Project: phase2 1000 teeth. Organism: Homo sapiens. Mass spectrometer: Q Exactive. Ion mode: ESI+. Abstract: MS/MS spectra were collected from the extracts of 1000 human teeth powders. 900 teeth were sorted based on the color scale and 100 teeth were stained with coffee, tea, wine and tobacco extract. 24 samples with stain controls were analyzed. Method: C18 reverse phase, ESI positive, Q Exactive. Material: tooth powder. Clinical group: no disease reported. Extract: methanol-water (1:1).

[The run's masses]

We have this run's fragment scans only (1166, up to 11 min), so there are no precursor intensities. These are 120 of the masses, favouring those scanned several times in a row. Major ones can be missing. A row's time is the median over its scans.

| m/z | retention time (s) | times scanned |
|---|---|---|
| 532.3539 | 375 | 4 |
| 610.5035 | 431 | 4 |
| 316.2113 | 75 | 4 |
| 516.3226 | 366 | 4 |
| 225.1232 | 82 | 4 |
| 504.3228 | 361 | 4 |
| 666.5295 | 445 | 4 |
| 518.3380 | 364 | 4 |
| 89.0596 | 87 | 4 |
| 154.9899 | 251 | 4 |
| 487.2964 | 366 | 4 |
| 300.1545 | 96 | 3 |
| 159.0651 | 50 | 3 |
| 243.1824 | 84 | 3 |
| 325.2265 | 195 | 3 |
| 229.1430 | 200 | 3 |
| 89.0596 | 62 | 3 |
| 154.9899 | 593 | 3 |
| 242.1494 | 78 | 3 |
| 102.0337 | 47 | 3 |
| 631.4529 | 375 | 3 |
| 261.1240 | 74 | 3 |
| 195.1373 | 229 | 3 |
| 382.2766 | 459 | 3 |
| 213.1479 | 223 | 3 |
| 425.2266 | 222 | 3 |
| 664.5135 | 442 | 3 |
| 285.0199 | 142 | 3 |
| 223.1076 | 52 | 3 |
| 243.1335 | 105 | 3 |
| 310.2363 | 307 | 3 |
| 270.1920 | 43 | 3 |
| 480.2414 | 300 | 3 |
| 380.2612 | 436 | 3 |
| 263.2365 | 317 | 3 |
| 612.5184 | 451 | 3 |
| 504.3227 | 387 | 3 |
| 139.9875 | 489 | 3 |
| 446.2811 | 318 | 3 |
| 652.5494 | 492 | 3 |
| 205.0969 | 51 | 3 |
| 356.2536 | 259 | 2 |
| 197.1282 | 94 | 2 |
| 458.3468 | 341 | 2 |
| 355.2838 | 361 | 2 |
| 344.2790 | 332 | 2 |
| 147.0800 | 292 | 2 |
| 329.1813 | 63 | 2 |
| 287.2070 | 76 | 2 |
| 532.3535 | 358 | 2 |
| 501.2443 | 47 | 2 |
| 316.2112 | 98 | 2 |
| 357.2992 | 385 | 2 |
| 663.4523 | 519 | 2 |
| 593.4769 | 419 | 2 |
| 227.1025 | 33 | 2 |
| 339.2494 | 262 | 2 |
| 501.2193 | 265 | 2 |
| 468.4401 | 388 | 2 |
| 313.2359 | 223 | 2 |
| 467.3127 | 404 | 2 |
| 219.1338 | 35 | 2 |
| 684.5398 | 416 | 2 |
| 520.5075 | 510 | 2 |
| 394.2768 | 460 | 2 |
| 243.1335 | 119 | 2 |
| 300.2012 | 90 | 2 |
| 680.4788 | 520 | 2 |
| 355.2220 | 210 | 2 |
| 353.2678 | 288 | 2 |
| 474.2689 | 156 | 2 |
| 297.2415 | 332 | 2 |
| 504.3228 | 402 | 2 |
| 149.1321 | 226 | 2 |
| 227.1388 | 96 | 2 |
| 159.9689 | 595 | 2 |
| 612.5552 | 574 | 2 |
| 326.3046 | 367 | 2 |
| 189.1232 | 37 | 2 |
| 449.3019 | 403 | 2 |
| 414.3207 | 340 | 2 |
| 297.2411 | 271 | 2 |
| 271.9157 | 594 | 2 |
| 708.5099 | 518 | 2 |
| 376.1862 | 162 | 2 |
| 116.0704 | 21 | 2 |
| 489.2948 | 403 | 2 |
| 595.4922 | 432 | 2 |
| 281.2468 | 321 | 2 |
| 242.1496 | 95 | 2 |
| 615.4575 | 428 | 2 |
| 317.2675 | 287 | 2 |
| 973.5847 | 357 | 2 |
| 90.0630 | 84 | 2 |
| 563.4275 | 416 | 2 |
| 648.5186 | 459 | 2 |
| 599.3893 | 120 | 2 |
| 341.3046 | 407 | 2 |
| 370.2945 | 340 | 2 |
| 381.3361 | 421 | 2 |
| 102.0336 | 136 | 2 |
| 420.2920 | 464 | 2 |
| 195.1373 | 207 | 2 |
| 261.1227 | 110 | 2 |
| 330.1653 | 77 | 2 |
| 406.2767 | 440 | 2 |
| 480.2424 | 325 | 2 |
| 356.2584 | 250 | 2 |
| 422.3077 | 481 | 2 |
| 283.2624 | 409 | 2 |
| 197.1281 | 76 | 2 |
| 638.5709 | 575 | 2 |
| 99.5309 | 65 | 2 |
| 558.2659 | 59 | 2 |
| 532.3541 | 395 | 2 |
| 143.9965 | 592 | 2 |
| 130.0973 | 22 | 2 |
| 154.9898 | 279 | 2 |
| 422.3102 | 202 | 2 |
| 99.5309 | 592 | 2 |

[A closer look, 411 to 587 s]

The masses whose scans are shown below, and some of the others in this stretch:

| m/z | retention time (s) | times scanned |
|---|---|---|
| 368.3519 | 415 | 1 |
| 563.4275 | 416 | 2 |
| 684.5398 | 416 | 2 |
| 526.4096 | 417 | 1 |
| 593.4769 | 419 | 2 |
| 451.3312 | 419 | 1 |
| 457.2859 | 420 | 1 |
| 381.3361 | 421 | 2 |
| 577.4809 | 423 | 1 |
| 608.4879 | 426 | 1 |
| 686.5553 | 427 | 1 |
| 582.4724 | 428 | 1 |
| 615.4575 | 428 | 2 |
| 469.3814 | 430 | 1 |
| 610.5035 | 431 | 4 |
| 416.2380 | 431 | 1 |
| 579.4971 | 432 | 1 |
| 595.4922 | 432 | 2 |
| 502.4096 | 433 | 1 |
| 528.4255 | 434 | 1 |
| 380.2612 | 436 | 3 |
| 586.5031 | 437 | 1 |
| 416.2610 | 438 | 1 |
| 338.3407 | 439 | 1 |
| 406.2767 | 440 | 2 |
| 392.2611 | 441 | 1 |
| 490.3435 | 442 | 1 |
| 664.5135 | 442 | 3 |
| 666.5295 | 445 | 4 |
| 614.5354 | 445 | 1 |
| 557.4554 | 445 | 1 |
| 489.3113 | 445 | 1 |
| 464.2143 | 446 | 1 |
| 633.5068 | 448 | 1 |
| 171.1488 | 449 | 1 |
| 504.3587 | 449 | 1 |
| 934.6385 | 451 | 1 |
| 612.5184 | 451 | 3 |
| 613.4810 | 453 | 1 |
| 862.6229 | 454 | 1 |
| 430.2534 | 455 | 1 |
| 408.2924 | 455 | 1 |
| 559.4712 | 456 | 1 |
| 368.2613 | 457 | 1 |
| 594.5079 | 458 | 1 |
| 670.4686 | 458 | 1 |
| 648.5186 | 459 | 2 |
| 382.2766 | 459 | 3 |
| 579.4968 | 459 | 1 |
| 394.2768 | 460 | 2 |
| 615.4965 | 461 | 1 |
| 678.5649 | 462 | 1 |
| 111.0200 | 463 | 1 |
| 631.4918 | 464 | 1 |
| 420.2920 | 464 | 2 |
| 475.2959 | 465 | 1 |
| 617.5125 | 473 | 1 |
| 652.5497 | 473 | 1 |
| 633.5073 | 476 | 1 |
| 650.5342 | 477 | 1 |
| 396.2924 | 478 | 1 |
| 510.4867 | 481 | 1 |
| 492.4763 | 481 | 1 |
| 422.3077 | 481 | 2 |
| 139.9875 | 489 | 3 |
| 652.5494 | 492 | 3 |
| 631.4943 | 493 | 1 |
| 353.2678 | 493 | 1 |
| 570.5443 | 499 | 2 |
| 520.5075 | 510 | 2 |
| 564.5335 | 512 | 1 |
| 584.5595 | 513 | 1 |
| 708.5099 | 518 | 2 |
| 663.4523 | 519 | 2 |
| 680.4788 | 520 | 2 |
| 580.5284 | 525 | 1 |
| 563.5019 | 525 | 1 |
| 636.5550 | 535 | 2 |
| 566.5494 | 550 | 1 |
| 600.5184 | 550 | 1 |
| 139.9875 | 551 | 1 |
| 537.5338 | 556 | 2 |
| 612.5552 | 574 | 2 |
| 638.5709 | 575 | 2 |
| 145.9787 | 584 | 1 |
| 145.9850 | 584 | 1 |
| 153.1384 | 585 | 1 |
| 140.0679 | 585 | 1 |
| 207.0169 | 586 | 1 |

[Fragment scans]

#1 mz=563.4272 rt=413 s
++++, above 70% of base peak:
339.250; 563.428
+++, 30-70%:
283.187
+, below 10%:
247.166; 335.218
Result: Best ion formula, uncertain: C32H60NaO6+.
Annotated peaks:
  283.187 C14H28NaO4+
  339.250 C18H36NaO4+
  563.428 C32H60NaO6+ (precursor)

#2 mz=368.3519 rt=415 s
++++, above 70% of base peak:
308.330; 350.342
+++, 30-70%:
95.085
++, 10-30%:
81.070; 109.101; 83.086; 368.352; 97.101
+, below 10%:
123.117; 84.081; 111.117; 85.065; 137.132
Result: Ion C23H46NO2+, likely [M+H]+ of C23H45NO2; structure open.
Annotated peaks:
  81.070 C6H9+
  83.086 C6H11+
  84.081 C5H10N+
  95.085 C7H11+
  97.101 C7H13+
  109.101 C8H13+
  111.117 C8H15+
  123.117 C9H15+
  308.330 C21H42N+ (loss of C2H4O2)
  350.342 C23H44NO+ (loss of H2O)
  368.352 C23H46NO2+ (precursor)

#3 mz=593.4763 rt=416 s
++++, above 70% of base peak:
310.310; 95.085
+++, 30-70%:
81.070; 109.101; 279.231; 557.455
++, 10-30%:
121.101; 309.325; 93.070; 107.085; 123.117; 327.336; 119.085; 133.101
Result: Best ion formula, uncertain: C36H65O6+.
Annotated peaks:
  81.070 C6H9+
  93.070 C7H9+
  95.085 C7H11+
  107.085 C8H11+
  109.101 C8H13+
  119.085 C9H11+
  121.101 C9H13+
  123.117 C9H15+
  133.101 C10H13+
  279.231 C18H31O2+
  557.455 C36H61O4+ (loss of 2 H2O)

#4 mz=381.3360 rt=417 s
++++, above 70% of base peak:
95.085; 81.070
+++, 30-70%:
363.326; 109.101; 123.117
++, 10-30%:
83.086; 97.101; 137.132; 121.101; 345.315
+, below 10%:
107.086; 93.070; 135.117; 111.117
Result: Tentatively the lipid FA 24:1;O2 (C24H46O4, [M+H-H2O]+).
Annotated peaks:
  81.070 C6H9+
  83.086 C6H11+
  93.070 C7H9+
  95.085 C7H11+
  97.101 C7H13+
  107.086 C8H11+
  109.101 C8H13+
  111.117 C8H15+
  121.101 C9H13+
  123.117 C9H15+
  135.117 C10H15+
  137.132 C10H17+
  345.315 C24H41O+ (loss of 2 H2O)
  363.326 C24H43O2+ (loss of H2O)

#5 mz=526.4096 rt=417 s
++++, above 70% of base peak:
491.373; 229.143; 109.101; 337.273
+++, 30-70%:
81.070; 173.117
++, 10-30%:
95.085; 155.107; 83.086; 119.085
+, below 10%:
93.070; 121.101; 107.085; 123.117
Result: Ion C30H56NO6+, likely [M+NH4]+ of C30H52O6; structure open. Likely class: Glycerolipids.
Annotated peaks:
  81.070 C6H9+
  83.086 C6H11+
  93.070 C7H9+
  95.085 C7H11+
  107.085 C8H11+
  109.101 C8H13+
  119.085 C9H11+
  121.101 C9H13+
  123.117 C9H15+
  155.107 C9H15O2+
  173.117 C9H17O3+
  229.143 C12H21O4+
  337.273 C21H37O3+ (loss of C9H19NO3)
  491.373 C30H51O5+ (loss of H2O + NH3)

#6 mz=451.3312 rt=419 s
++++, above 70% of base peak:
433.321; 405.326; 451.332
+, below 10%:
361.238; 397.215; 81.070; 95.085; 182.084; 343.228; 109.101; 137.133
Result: Ion C29H43N2O2+, likely [M+H]+ of C29H42N2O2; structure open.
Chance of each structure for C29H42N2O2 [M+H]+:
  O=C(O)CCCCCCCCCCCCCCCCCc1nccc2c1[nH]c1ccccc12 (in silico), p=0.13
  not listed, p=0.87
Annotated peaks:
  81.070 C6H9+
  95.085 C7H11+
  405.326 C28H41N2+ (loss of CH2O2)
  433.321 C29H41N2O+ (loss of H2O)
  451.332 C29H43N2O2+ (precursor)

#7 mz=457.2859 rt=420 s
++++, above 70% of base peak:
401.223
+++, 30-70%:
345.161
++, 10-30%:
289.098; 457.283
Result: Ion C28H42O3P+, likely [M+H]+ of C28H41O3P; structure open.
Chance of each structure for C28H41O3P [M+H]+:
  CC(C)(C)c1cc(C(C)(C)C)c2op(O)oc3c(C(C)(C)C)cc(C(C)(C)C)cc3c2c1, p=0.27
  not listed, p=0.73
Annotated peaks:
  289.098 C16H18O3P+ (loss of C12H24)
  345.161 C20H26O3P+ (loss of C8H16)
  401.223 C24H34O3P+ (loss of C4H8)
  457.283 C28H42O3P+ (precursor)

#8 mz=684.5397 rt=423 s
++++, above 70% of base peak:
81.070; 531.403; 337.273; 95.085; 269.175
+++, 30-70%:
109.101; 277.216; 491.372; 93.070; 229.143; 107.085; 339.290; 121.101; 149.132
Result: Low-mass fragments fit 149.132 C11H17+, 121.101 C9H13+, 109.101 C8H13+, 107.085 C8H11+, 95.085 C7H11+, 93.070 C7H9+, 81.070 C6H9+.

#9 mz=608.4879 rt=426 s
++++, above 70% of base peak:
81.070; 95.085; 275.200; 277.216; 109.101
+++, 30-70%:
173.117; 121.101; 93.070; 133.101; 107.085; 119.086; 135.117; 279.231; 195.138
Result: Best ion formula, uncertain: C36H66NO6+.
Annotated peaks:
  81.070 C6H9+
  93.070 C7H9+
  95.085 C7H11+
  107.085 C8H11+
  109.101 C8H13+
  119.086 C9H11+
  121.101 C9H13+
  133.101 C10H13+
  135.117 C10H15+
  173.117 C9H17O3+
  195.138 C12H19O2+
  275.200 C18H27O2+
  277.216 C18H29O2+
  279.231 C18H31O2+

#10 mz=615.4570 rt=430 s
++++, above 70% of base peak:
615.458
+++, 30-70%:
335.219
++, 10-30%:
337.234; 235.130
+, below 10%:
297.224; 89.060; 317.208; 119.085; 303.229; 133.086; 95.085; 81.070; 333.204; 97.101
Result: Ion C36H64NaO6+, likely [M+Na]+ of C36H64O6; structure open. Likely class: Fatty Acyls.
Annotated peaks:
  81.070 C6H9+
  95.085 C7H11+
  97.101 C7H13+
  119.085 C9H11+
  235.130 C12H20NaO3+
  303.229 C18H32NaO2+
  317.208 C18H30NaO3+
  333.204 C18H30NaO4+
  335.219 C18H32NaO4+
  337.234 C18H34NaO4+
  615.458 C36H64NaO6+ (precursor)

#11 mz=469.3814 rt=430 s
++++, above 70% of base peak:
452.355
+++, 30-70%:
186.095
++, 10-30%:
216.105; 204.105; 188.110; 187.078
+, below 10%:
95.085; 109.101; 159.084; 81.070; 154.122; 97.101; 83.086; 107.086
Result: The ion is best explained as C27H53N2O2S+.
Annotated peaks:
  81.070 C6H9+
  83.086 C6H11+
  95.085 C7H11+
  97.101 C7H13+
  107.086 C8H11+
  109.101 C8H13+
  154.122 C9H16NO+
  159.084 C8H15OS+
  186.095 C9H16NOS+
  187.078 C9H15O2S+
  188.110 C9H18NOS+
  204.105 C9H18NO2S+
  216.105 C10H18NO2S+
  452.355 C27H50NO2S+ (loss of NH3)

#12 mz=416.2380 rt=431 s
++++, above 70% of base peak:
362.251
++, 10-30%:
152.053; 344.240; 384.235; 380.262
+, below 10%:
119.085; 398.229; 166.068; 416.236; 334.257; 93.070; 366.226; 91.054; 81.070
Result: Precursor loses HCl to 380.262. Low-mass fragments fit 119.085 C9H11+, 93.070 C7H9+, 91.054 C7H7+.

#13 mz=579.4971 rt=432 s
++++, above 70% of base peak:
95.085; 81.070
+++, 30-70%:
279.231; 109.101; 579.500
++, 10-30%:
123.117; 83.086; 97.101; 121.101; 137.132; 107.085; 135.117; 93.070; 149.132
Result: Ion formula C36H67O5+; adduct and structure open. Likely class: Fatty Acyls.
Annotated peaks:
  81.070 C6H9+
  83.086 C6H11+
  93.070 C7H9+
  95.085 C7H11+
  97.101 C7H13+
  107.085 C8H11+
  109.101 C8H13+
  121.101 C9H13+
  123.117 C9H15+
  135.117 C10H15+
  137.132 C10H17+
  149.132 C11H17+
  279.231 C18H31O2+
  579.500 C36H67O5+ (precursor)

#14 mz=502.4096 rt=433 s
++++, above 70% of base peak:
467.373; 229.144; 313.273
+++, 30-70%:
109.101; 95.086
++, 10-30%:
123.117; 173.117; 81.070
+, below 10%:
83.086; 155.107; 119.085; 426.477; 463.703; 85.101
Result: Best ion formula, uncertain: C28H56NO6+.
Annotated peaks:
  81.070 C6H9+
  83.086 C6H11+
  85.101 C6H13+
  95.086 C7H11+
  109.101 C8H13+
  119.085 C9H11+
  123.117 C9H15+
  155.107 C9H15O2+
  173.117 C9H17O3+
  229.144 C12H21O4+
  313.273 C19H37O3+ (loss of C9H19NO3)
  467.373 C28H51O5+ (loss of H2O + NH3)

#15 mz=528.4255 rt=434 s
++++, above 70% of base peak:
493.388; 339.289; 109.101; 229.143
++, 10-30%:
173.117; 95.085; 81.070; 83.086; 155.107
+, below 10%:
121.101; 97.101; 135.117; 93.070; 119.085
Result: Ion C30H58NO6+, likely [M+NH4]+ of C30H54O6; structure open. Likely class: Glycerolipids.
Annotated peaks:
  81.070 C6H9+
  83.086 C6H11+
  93.070 C7H9+
  95.085 C7H11+
  97.101 C7H13+
  109.101 C8H13+
  119.085 C9H11+
  121.101 C9H13+
  135.117 C10H15+
  155.107 C9H15O2+
  173.117 C9H17O3+
  229.143 C12H21O4+
  339.289 C21H39O3+ (loss of C9H19NO3)
  493.388 C30H53O5+ (loss of H2O + NH3)

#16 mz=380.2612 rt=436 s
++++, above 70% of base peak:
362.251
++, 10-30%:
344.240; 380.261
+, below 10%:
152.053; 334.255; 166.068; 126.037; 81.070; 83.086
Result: Best ion formula, uncertain: C22H38NO2S+.
Annotated peaks:
  152.053 C8H10NS+
  166.068 C9H12NS+
  334.255 C21H36NS+ (loss of CH2O2)
  344.240 C22H34NS+ (loss of 2 H2O)
  362.251 C22H36NOS+ (loss of H2O)
  380.261 C22H38NO2S+ (precursor)

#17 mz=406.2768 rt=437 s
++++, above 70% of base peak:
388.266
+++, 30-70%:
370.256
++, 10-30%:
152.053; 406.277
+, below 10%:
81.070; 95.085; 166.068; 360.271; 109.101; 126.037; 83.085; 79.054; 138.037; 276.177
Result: Best ion formula, uncertain: C24H40NO2S+.
Annotated peaks:
  81.070 C6H9+
  95.085 C7H11+
  109.101 C8H13+
  126.037 C6H8NS+
  152.053 C8H10NS+
  166.068 C9H12NS+
  360.271 C23H38NS+ (loss of CH2O2)
  370.256 C24H36NS+ (loss of 2 H2O)
  388.266 C24H38NOS+ (loss of H2O)
  406.277 C24H40NO2S+ (precursor)

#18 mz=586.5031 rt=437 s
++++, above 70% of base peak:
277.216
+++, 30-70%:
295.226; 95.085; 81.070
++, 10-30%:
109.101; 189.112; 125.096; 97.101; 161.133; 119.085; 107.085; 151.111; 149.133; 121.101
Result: Ion C34H68NO6+, likely [M+NH4]+ of C34H64O6; structure open. Likely class: Fatty Acyls.
Annotated peaks:
  81.070 C6H9+
  95.085 C7H11+
  97.101 C7H13+
  107.085 C8H11+
  109.101 C8H13+
  119.085 C9H11+
  121.101 C9H13+
  125.096 C8H13O+
  149.133 C11H17+
  151.111 C10H15O+
  161.133 C12H17+
  189.112 C9H17O4+
  277.216 C18H29O2+
  295.226 C18H31O3+

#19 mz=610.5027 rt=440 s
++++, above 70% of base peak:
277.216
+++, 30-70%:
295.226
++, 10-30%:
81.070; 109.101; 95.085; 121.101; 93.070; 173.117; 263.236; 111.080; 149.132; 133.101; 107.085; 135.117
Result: Appears at about the same time as scan 10, and the two masses fit one molecule, C36H64O6, as [M+Na]+ there and [M+NH4]+ here. That would make the ion C36H68NO6+.
Annotated peaks:
  81.070 C6H9+
  93.070 C7H9+
  95.085 C7H11+
  107.085 C8H11+
  109.101 C8H13+
  111.080 C7H11O+
  121.101 C9H13+
  133.101 C10H13+
  135.117 C10H15+
  149.132 C11H17+
  173.117 C9H17O3+
  263.236 C18H31O+
  277.216 C18H29O2+
  295.226 C18H31O3+

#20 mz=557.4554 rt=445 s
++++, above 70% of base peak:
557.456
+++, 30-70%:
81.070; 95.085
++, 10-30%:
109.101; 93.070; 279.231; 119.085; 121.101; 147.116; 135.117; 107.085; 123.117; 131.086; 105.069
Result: Best ion formula, uncertain: C36H61O4+.
Annotated peaks:
  81.070 C6H9+
  93.070 C7H9+
  95.085 C7H11+
  105.069 C8H9+
  107.085 C8H11+
  109.101 C8H13+
  119.085 C9H11+
  121.101 C9H13+
  123.117 C9H15+
  131.086 C10H11+
  135.117 C10H15+
  147.116 C11H15+
  279.231 C18H31O2+
  557.456 C36H61O4+ (precursor)

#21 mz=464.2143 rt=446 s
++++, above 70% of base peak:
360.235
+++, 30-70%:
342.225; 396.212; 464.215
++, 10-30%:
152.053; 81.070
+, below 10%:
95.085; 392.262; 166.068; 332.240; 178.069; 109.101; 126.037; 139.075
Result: Low-mass fragments fit 95.085 C7H11+, 81.070 C6H9+.

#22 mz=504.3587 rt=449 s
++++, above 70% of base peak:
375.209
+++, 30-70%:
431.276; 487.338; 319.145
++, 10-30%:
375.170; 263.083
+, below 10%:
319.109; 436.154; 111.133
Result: Ion formula C30H51NO3P+; adduct and structure open. Another ion of the same compound would help confirm this.
Annotated peaks:
  263.083 C14H16O3P+
  319.145 C18H24O3P+ (loss of C12H27N)
  375.209 C22H32O3P+ (loss of C8H19N)

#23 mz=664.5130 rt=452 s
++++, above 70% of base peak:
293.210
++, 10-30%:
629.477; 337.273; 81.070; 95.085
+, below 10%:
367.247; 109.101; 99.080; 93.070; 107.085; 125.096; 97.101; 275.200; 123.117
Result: Best ion formula, uncertain: C39H70NO7+.
Annotated peaks:
  81.070 C6H9+
  93.070 C7H9+
  95.085 C7H11+
  97.101 C7H13+
  99.080 C6H11O+
  107.085 C8H11+
  109.101 C8H13+
  123.117 C9H15+
  125.096 C8H13O+
  275.200 C18H27O2+
  293.210 C18H29O3+
  337.273 C21H37O3+
  367.247 C21H35O5+
  629.477 C39H65O6+ (loss of H2O + NH3)

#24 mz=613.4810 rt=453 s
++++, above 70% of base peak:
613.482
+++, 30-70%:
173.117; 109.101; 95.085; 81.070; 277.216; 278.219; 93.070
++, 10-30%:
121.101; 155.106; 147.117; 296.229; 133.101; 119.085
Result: Best ion formula, uncertain: C39H65O5+.
Annotated peaks:
  81.070 C6H9+
  93.070 C7H9+
  95.085 C7H11+
  109.101 C8H13+
  119.085 C9H11+
  121.101 C9H13+
  133.101 C10H13+
  147.117 C11H15+
  155.106 C9H15O2+
  173.117 C9H17O3+
  277.216 C18H29O2+
  613.482 C39H65O5+ (precursor)

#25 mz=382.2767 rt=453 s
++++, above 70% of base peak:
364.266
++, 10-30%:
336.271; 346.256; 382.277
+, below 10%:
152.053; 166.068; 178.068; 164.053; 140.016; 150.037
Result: Ion C22H40NO2S+, likely [M+H]+ of C22H39NO2S; structure open.
Annotated peaks:
  152.053 C8H10NS+
  166.068 C9H12NS+
  336.271 C21H38NS+ (loss of CH2O2)
  346.256 C22H36NS+ (loss of 2 H2O)
  364.266 C22H38NOS+ (loss of H2O)
  382.277 C22H40NO2S+ (precursor)

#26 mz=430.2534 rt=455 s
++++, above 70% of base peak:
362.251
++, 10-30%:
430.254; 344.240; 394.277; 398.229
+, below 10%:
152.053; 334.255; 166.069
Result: Precursor loses CH4O to 398.229, HCl to 394.277. Tentative formulas, best first: C23H41ClNO2S+ 0.24.

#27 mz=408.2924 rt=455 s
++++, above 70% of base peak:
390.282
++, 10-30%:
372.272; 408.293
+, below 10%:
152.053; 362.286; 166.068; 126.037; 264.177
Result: Best ion formula, uncertain: C24H42NO2S+.
Annotated peaks:
  152.053 C8H10NS+
  166.068 C9H12NS+
  362.286 C23H40NS+ (loss of CH2O2)
  372.272 C24H38NS+ (loss of 2 H2O)
  390.282 C24H40NOS+ (loss of H2O)
  408.293 C24H42NO2S+ (precursor)

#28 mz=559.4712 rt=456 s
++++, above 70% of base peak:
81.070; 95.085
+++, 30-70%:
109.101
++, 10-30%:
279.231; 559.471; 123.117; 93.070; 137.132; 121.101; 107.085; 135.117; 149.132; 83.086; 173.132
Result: Best ion formula, uncertain: C36H63O4+.
Annotated peaks:
  81.070 C6H9+
  83.086 C6H11+
  93.070 C7H9+
  95.085 C7H11+
  107.085 C8H11+
  109.101 C8H13+
  121.101 C9H13+
  123.117 C9H15+
  135.117 C10H15+
  137.132 C10H17+
  149.132 C11H17+
  173.132 C13H17+
  279.231 C18H31O2+
  559.471 C36H63O4+ (precursor)

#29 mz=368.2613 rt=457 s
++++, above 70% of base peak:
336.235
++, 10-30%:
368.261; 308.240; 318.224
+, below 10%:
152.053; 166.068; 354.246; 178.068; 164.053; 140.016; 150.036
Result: Ion C21H38NO2S+, likely [M+H]+ of C21H37NO2S; structure open. Likely class: Azoles.
Chance of each structure for C21H37NO2S [M+H]+:
  CCCCCCCCCCCCCCCc1sc(C)nc1C(=O)OC (in silico), p=0.15
  CCCCCCCCCCCCCCCCc1scnc1C(=O)OC (in silico), p=0.06
  methyl 2-amino-5-pentadecylthiophene-3-carboxylate, CCCCCCCCCCCCCCCc1cc(C(=O)OC)c(N)s1, p=0.04
  not listed, p=0.75
Annotated peaks:
  152.053 C8H10NS+
  166.068 C9H12NS+
  308.240 C19H34NS+ (loss of C2H4O2)
  318.224 C20H32NS+
  336.235 C20H34NOS+ (loss of CH4O)
  354.246 C20H36NO2S+ (loss of CH2)
  368.261 C21H38NO2S+ (precursor)

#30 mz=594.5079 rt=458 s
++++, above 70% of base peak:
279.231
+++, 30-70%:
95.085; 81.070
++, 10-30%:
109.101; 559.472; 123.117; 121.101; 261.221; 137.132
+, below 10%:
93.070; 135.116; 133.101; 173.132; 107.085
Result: Best ion formula, uncertain: C36H68NO5+.
Annotated peaks:
  81.070 C6H9+
  93.070 C7H9+
  95.085 C7H11+
  107.085 C8H11+
  109.101 C8H13+
  121.101 C9H13+
  123.117 C9H15+
  133.101 C10H13+
  135.116 C10H15+
  137.132 C10H17+
  173.132 C13H17+
  261.221 C18H29O+
  279.231 C18H31O2+
  559.472 C36H63O4+ (loss of H2O + NH3)

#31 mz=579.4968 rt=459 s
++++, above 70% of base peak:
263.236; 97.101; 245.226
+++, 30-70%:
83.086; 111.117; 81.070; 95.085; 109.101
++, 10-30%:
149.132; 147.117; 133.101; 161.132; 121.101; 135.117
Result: Best ion formula, uncertain: C36H67O5+.
Annotated peaks:
  81.070 C6H9+
  83.086 C6H11+
  95.085 C7H11+
  97.101 C7H13+
  109.101 C8H13+
  111.117 C8H15+
  121.101 C9H13+
  133.101 C10H13+
  135.117 C10H15+
  147.117 C11H15+
  149.132 C11H17+
  161.132 C12H17+
  245.226 C18H29+
  263.236 C18H31O+

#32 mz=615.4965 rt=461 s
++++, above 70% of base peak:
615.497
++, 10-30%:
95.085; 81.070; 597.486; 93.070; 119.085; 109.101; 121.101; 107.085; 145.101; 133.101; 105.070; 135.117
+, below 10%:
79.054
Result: Ion formula C39H67O5+; adduct and structure open. Likely class: Glycerolipids.
Annotated peaks:
  79.054 C6H7+
  81.070 C6H9+
  93.070 C7H9+
  95.085 C7H11+
  105.070 C8H9+
  107.085 C8H11+
  109.101 C8H13+
  119.085 C9H11+
  121.101 C9H13+
  133.101 C10H13+
  135.117 C10H15+
  145.101 C11H13+
  597.486 C39H65O4+ (loss of H2O)
  615.497 C39H67O5+ (precursor)

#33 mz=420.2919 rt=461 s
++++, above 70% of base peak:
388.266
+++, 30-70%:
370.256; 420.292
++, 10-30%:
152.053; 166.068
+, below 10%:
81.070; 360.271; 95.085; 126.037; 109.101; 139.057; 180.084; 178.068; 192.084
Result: Formula only (level 4): C25H41NO2S, [M+H]+.
Annotated peaks:
  81.070 C6H9+
  95.085 C7H11+
  109.101 C8H13+
  126.037 C6H8NS+
  152.053 C8H10NS+
  166.068 C9H12NS+
  360.271 C23H38NS+ (loss of C2H4O2)
  370.256 C24H36NS+
  388.266 C24H38NOS+ (loss of CH4O)
  420.292 C25H42NO2S+ (precursor)

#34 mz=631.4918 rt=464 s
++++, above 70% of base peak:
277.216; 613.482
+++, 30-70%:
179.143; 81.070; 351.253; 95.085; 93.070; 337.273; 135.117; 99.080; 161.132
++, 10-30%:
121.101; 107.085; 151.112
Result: Best ion formula, uncertain: C39H67O6+.
Annotated peaks:
  81.070 C6H9+
  93.070 C7H9+
  95.085 C7H11+
  99.080 C6H11O+
  107.085 C8H11+
  121.101 C9H13+
  135.117 C10H15+
  151.112 C10H15O+
  161.132 C12H17+
  179.143 C12H19O+
  277.216 C18H29O2+
  337.273 C21H37O3+
  351.253 C21H35O4+
  613.482 C39H65O5+ (loss of H2O)

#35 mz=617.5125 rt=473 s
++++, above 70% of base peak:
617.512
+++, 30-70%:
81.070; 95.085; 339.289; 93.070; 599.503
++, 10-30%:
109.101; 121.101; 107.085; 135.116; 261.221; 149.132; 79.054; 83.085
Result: Best ion formula, uncertain: C39H69O5+.
Annotated peaks:
  79.054 C6H7+
  81.070 C6H9+
  83.085 C6H11+
  93.070 C7H9+
  95.085 C7H11+
  107.085 C8H11+
  109.101 C8H13+
  121.101 C9H13+
  135.116 C10H15+
  149.132 C11H17+
  261.221 C18H29O+
  339.289 C21H39O3+
  599.503 C39H67O4+ (loss of H2O)
  617.512 C39H69O5+ (precursor)

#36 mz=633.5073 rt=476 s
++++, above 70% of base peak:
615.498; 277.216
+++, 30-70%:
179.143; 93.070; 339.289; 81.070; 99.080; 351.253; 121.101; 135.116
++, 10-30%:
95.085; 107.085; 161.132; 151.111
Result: Best ion formula, uncertain: C39H69O6+.
Annotated peaks:
  81.070 C6H9+
  93.070 C7H9+
  95.085 C7H11+
  99.080 C6H11O+
  107.085 C8H11+
  121.101 C9H13+
  135.116 C10H15+
  151.111 C10H15O+
  161.132 C12H17+
  179.143 C12H19O+
  277.216 C18H29O2+
  339.289 C21H39O3+
  351.253 C21H35O4+
  615.498 C39H67O5+ (loss of H2O)

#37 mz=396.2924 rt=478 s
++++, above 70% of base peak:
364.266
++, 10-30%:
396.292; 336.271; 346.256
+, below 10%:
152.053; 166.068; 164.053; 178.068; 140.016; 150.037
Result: Ion C23H42NO2S+, likely [M+H]+ of C23H41NO2S; structure open.
Annotated peaks:
  152.053 C8H10NS+
  336.271 C21H38NS+ (loss of C2H4O2)
  346.256 C22H36NS+
  364.266 C22H38NOS+ (loss of CH4O)
  396.292 C23H42NO2S+ (precursor)

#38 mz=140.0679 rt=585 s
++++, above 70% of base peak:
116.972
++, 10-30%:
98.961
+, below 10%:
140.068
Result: Reads as inorganic or metal-containing ion.

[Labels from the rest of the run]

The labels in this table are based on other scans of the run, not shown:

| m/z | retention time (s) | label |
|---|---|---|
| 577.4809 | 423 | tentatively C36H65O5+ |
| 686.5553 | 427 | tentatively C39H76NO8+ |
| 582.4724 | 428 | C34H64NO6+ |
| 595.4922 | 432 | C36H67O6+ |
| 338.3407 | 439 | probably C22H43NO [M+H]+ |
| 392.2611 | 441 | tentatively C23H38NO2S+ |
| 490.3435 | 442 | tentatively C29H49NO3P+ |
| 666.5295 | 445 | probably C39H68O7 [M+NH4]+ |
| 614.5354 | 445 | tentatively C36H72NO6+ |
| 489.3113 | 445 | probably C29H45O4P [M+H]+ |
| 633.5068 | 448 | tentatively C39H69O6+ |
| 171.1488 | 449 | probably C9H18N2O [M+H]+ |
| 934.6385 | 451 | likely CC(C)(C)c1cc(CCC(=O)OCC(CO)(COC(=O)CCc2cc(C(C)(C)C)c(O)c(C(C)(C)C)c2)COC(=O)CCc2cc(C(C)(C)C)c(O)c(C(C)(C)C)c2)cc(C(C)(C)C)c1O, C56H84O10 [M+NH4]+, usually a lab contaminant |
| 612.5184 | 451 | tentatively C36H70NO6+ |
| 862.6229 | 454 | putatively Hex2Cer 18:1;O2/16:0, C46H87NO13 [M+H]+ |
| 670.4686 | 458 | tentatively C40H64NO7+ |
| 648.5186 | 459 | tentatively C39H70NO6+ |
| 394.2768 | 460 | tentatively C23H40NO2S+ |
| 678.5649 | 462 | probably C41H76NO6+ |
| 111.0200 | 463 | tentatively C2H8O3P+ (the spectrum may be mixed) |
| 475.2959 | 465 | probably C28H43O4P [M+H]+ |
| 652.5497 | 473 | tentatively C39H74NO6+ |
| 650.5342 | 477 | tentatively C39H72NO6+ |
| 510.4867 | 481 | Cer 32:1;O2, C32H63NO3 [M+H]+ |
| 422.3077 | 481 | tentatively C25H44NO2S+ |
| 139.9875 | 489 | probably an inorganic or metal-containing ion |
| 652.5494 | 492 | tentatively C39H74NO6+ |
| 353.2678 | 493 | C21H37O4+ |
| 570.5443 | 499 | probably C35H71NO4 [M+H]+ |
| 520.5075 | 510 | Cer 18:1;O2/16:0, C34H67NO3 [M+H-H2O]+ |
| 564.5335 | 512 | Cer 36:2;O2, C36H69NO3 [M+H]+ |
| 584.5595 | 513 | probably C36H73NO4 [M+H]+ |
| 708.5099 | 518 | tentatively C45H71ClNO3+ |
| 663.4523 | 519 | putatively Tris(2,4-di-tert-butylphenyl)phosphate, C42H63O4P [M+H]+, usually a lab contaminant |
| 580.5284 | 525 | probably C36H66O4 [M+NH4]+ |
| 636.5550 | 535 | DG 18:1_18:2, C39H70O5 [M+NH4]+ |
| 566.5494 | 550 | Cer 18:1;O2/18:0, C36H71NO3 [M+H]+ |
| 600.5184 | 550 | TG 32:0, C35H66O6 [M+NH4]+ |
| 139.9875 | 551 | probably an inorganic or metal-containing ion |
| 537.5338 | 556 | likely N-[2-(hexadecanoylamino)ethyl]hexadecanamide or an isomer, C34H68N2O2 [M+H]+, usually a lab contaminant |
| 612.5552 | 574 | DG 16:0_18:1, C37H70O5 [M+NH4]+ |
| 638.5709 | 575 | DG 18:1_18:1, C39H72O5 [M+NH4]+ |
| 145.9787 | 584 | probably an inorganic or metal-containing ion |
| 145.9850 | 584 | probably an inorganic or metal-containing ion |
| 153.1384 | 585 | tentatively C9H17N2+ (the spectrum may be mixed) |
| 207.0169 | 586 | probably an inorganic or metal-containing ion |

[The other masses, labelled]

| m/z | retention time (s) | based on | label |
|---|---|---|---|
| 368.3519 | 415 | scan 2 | probably C23H45NO2 [M+H]+ |
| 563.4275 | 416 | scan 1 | tentatively C32H60NaO6+ |
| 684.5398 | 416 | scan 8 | unknown |
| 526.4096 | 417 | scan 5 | probably C30H52O6 [M+NH4]+ |
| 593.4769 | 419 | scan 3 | tentatively C36H65O6+ |
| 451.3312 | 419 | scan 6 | probably C29H42N2O2 [M+H]+ |
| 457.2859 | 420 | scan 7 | probably C28H41O3P [M+H]+ |
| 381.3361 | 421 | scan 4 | tentatively FA 24:1;O2, C24H46O4 [M+H-H2O]+ |
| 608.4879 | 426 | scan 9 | tentatively C36H66NO6+ |
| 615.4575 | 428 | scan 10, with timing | probably [M+Na]+ of the molecule that gives 610.5035 (C36H64O6) |
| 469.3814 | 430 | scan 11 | C27H53N2O2S+ |
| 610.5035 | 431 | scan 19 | probably C36H64O6 [M+NH4]+ |
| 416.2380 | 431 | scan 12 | unknown |
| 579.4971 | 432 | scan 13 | C36H67O5+ |
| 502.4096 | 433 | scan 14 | tentatively C28H56NO6+ |
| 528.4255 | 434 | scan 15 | probably C30H54O6 [M+NH4]+ |
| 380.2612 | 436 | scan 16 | tentatively C22H38NO2S+ |
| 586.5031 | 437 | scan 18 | probably C34H64O6 [M+NH4]+ |
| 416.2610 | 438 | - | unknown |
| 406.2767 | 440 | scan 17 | tentatively C24H40NO2S+ |
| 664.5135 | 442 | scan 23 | tentatively C39H70NO7+ |
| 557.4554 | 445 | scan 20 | tentatively C36H61O4+ |
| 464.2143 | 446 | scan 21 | unknown |
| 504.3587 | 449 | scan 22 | probably C30H51NO3P+ |
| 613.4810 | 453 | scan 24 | tentatively C39H65O5+ |
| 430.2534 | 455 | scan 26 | unknown |
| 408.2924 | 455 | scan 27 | tentatively C24H42NO2S+ |
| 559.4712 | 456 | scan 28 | tentatively C36H63O4+ |
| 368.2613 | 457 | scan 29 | probably C21H37NO2S [M+H]+ |
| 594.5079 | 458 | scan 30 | tentatively C36H68NO5+ |
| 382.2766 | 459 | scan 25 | probably C22H39NO2S [M+H]+ |
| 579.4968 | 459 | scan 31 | tentatively C36H67O5+ |
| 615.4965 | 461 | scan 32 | C39H67O5+ |
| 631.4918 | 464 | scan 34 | tentatively C39H67O6+ |
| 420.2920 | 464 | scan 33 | probably C25H41NO2S [M+H]+ |
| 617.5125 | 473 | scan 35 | tentatively C39H69O5+ |
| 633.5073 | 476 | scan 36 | tentatively C39H69O6+ |
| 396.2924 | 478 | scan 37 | probably C23H41NO2S [M+H]+ |
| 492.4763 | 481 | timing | probably [M+H-H2O]+ of the molecule that gives 510.4867 (Cer 32:1;O2) |
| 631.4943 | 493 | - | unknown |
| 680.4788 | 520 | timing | probably [M+NH4]+ of the molecule that gives 663.4523 (putatively Tris(2,4-di-tert-butylphenyl)phosphate), usually a lab contaminant |
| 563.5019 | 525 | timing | probably [M+H]+ of the molecule that gives 580.5284 (C36H66O4) |
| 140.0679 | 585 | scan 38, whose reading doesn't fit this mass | unknown |

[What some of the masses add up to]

- At 431 s, 2 masses probably come from one molecule, C36H64O6: 610.5035 [M+NH4]+ and 615.4575 [M+Na]+.
- At 481 s, 2 masses probably come from one molecule, Cer 32:1;O2 (C32H63NO3): 510.4867 [M+H]+ and 492.4763 [M+H-H2O]+.
- At 519 s, 2 masses probably come from one molecule, putatively Tris(2,4-di-tert-butylphenyl)phosphate (C42H63O4P), usually a lab contaminant: 663.4523 [M+H]+ and 680.4788 [M+NH4]+.
- At 525 s, 2 masses probably come from one molecule, C36H66O4: 580.5284 [M+NH4]+ and 563.5019 [M+H]+.